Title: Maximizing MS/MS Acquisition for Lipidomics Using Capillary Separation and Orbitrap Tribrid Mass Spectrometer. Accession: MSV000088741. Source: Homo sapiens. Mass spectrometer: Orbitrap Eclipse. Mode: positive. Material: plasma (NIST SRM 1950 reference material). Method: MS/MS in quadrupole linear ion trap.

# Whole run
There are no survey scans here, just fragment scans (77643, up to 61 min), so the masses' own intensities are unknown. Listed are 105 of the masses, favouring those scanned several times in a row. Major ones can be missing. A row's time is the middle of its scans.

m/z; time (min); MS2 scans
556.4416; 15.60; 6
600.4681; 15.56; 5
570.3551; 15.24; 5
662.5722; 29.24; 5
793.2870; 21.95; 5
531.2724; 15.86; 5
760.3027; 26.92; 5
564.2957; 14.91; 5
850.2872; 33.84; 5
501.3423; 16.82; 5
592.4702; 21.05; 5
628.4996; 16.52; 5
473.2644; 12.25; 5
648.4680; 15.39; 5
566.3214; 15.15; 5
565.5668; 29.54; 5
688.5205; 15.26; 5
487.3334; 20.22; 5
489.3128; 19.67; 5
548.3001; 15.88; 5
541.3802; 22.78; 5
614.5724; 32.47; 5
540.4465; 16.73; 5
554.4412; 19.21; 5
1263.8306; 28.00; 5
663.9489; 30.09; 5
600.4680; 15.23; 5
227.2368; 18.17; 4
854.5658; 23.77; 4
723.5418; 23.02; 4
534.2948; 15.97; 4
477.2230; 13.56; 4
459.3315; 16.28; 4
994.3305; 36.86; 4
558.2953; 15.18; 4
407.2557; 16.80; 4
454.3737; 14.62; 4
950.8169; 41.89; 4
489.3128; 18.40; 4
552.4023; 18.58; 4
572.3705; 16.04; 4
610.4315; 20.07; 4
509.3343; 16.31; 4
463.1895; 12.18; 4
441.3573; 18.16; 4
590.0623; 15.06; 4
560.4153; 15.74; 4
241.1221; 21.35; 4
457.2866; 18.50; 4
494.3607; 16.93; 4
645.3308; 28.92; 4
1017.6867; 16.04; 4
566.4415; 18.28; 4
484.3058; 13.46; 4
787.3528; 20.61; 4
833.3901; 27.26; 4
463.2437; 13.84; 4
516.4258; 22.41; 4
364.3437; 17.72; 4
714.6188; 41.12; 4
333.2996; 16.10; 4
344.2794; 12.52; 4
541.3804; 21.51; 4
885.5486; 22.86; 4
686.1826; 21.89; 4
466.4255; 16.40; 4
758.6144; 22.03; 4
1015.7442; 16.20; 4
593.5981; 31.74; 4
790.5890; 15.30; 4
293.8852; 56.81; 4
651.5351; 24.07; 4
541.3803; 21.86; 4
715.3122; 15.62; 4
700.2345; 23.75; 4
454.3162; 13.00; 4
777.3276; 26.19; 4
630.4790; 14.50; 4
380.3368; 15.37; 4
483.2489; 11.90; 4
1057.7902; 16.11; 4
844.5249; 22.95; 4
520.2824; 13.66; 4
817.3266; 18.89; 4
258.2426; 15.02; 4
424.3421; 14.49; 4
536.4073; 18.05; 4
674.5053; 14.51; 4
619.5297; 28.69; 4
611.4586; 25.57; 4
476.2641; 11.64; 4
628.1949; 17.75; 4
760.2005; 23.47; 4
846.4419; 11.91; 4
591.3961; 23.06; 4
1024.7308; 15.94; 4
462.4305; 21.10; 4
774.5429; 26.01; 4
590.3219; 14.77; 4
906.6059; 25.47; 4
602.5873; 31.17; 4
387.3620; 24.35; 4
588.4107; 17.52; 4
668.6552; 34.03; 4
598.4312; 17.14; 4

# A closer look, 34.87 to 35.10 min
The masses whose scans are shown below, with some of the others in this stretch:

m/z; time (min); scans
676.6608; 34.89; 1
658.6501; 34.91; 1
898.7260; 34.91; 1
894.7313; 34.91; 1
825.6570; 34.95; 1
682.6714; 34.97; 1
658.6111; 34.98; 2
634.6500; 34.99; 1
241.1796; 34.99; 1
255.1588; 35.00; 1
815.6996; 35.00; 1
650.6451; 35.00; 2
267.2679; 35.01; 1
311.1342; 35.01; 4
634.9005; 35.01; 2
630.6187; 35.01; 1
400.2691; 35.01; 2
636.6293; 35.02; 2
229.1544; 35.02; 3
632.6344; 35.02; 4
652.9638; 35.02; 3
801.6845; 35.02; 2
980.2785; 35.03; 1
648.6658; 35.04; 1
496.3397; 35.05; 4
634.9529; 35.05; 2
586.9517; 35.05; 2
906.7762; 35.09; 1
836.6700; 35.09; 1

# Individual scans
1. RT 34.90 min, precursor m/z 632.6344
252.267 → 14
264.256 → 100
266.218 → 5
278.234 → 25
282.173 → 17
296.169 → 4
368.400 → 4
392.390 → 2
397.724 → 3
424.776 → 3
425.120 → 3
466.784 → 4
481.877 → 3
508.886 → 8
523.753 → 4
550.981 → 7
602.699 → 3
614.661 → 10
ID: Composition C42H82NO2+; not identified further. This scan alone may not settle the call. Much of the strong signal is not assigned to this ion.

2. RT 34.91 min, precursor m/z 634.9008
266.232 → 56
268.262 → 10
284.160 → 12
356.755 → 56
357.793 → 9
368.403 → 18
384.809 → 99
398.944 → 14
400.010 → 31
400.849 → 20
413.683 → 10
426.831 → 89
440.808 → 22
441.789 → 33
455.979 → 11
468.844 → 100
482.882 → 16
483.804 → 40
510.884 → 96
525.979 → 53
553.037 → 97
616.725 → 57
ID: Likely inorganic or metal-containing ion. (p = 0.65)

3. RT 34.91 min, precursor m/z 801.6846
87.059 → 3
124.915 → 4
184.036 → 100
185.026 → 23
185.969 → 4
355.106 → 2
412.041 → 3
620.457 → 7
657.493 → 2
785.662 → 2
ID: Tentative composition C46H94N2O6P+. (p = 0.74).
Annotated peaks:
  m/z 184.036 C4H11NO5P+

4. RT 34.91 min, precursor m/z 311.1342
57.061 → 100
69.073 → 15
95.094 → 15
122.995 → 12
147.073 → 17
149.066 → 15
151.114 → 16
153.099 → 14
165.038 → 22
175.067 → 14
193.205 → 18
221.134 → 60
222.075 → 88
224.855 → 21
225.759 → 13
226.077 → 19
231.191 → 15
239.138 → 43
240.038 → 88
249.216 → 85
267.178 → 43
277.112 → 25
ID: Likely siloxane background ion. This scan alone may not settle the call. (p = 0.93)

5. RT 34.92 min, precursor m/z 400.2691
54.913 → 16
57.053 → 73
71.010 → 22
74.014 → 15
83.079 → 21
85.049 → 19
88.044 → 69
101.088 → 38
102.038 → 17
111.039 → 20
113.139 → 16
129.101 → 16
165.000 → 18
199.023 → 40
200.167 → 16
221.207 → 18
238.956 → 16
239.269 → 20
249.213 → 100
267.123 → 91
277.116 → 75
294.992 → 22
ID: Tentative composition C21H38NO6+. This scan alone may not settle the call. Much of the strong signal is not assigned to this ion.

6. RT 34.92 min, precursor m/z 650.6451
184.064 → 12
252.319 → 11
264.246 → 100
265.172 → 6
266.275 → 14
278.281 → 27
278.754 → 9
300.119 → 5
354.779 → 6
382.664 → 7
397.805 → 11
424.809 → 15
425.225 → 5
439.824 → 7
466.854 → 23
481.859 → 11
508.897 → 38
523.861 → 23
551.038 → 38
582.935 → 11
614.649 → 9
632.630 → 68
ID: Tentative composition C42H84NO3+.

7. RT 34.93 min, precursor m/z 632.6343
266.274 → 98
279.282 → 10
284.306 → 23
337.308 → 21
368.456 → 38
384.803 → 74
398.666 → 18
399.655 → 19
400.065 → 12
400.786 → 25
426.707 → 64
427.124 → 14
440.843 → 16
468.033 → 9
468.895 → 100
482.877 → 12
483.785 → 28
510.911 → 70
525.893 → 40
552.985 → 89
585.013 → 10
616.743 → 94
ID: Tentative composition C42H82NO2+. This scan alone may not settle the call. Much of the strong signal is not assigned to this ion.

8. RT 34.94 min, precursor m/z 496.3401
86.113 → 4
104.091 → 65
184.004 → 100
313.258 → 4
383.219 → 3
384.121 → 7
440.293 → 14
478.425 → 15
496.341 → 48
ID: Composition C24H51NO7P+; not identified further. This scan alone may not settle the call.

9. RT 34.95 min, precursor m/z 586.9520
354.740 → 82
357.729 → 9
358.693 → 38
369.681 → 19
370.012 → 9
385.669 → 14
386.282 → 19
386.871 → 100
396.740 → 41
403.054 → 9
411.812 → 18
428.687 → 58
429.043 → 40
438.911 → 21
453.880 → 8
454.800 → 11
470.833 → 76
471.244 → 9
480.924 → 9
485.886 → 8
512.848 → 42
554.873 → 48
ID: Likely inorganic or metal-containing ion. (p = 0.65)

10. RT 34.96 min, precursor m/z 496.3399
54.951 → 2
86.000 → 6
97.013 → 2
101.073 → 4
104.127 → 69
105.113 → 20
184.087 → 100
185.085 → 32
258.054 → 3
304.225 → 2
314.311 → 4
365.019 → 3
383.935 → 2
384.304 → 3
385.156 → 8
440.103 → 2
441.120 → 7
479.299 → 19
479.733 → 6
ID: Tentative composition C24H51NO7P+.

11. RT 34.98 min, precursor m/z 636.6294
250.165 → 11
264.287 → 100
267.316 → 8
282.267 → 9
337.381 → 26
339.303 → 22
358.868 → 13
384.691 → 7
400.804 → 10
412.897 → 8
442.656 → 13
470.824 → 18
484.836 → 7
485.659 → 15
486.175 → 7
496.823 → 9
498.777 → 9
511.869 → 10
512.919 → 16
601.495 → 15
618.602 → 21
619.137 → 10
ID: Tentative composition C41H82NO3+. Much of the strong signal is not assigned to this ion.

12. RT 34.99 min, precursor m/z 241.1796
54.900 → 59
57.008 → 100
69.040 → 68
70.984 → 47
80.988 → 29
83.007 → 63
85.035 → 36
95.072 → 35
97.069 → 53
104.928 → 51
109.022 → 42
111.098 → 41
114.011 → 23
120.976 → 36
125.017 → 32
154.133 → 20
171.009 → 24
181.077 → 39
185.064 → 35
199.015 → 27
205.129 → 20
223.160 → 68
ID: No confident match or formula.

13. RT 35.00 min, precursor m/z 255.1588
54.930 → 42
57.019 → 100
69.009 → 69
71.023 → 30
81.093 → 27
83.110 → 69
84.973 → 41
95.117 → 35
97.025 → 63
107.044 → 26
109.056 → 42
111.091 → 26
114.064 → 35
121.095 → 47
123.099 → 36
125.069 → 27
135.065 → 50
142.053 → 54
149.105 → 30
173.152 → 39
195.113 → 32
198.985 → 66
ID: Unassigned.

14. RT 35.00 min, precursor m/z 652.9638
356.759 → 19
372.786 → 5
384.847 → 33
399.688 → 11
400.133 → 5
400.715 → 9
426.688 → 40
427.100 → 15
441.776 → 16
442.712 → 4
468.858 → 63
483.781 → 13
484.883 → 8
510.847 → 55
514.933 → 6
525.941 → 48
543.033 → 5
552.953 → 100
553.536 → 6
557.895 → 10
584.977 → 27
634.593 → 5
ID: Likely inorganic or metal-containing ion. (p = 0.65)

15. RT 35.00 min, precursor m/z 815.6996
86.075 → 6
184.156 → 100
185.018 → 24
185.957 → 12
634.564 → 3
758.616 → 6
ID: A weak lead: SM 42:1;O2, C47H95N2O6P, [M+H]+. (p = 0.55)

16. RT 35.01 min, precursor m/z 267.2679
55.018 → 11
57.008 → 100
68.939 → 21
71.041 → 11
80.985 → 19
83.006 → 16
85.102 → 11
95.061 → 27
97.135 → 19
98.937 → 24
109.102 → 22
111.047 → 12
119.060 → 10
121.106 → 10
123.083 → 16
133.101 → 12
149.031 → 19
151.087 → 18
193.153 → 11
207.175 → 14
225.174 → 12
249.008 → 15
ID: No confident match or formula.

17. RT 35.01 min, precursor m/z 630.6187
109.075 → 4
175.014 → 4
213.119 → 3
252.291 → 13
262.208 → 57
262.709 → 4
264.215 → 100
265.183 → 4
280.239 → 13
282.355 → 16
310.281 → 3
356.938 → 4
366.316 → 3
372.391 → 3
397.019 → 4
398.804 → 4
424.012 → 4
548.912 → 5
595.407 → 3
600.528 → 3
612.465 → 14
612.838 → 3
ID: Tentative composition C42H80NO2+. Another ion of the same compound would help confirm this. Much of the strong signal is not assigned to this ion.

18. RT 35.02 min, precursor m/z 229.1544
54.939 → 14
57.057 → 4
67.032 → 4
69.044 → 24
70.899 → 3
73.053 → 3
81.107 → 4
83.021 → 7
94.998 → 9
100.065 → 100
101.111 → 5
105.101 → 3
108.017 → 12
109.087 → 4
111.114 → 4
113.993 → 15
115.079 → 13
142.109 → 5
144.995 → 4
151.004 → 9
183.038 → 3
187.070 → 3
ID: Tentative composition C11H21N2O3+. This scan alone may not settle the call. Much of the strong signal is not assigned to this ion.

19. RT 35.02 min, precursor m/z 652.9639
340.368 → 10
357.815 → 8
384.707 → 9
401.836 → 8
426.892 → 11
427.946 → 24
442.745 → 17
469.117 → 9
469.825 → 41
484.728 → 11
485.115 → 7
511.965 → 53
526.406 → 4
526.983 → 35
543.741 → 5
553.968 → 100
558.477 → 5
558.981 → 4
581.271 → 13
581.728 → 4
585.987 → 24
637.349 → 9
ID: Likely inorganic or metal-containing ion. (p = 0.65)

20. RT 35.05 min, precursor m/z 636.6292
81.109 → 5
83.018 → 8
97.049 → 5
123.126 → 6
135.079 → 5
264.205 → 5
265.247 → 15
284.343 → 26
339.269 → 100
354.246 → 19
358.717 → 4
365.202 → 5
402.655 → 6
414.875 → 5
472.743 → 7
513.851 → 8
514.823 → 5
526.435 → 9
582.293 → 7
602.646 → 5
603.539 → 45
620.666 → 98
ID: Tentative composition C41H82NO3+. Much of the strong signal is not assigned to this ion.

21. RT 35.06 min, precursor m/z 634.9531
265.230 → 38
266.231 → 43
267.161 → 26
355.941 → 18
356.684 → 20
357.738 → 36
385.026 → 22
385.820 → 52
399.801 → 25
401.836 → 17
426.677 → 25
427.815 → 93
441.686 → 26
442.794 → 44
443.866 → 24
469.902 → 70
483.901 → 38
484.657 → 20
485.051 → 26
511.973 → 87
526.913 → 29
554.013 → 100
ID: Likely inorganic or metal-containing ion. (p = 0.65)

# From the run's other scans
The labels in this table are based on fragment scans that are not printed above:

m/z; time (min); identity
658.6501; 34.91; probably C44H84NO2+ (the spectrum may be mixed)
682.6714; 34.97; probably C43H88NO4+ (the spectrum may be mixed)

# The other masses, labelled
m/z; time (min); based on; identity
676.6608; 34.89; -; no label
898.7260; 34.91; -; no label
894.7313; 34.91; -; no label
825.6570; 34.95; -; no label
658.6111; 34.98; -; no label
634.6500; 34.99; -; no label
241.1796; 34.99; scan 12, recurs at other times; no label (perhaps background, or a peak's tail)
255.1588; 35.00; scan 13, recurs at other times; no label (perhaps background, or a peak's tail)
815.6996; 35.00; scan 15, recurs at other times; tentatively SM 42:1;O2, C47H95N2O6P [M+H]+ (perhaps background, or a peak's tail)
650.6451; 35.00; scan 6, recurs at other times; tentatively C42H84NO3+ (perhaps background, or a peak's tail)
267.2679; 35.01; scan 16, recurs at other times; no label (perhaps background, or a peak's tail)
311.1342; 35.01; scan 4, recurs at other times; probably a siloxane background ion (perhaps background, or a peak's tail)
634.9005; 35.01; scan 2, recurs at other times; probably an inorganic or metal-containing ion (perhaps background, or a peak's tail)
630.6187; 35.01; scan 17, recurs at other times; tentatively C42H80NO2+ (the spectrum may be mixed) (perhaps background, or a peak's tail)
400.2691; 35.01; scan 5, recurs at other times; tentatively C21H38NO6+ (the spectrum may be mixed) (perhaps background, or a peak's tail)
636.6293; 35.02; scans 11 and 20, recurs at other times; tentatively C41H82NO3+ (the spectrum may be mixed) (perhaps background, or a peak's tail)
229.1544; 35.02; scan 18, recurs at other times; tentatively C11H21N2O3+ (the spectrum may be mixed) (perhaps background, or a peak's tail)
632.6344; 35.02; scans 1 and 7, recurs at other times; probably C42H82NO2+ (the spectrum may be mixed) (perhaps background, or a peak's tail)
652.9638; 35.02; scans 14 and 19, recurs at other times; probably an inorganic or metal-containing ion (perhaps background, or a peak's tail)
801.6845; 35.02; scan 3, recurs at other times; tentatively C46H94N2O6P+ (perhaps background, or a peak's tail)
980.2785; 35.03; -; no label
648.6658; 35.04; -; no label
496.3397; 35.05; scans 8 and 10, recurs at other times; probably C24H51NO7P+ (perhaps background, or a peak's tail)
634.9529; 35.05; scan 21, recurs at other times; probably an inorganic or metal-containing ion (perhaps background, or a peak's tail)
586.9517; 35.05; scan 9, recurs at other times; probably an inorganic or metal-containing ion (perhaps background, or a peak's tail)
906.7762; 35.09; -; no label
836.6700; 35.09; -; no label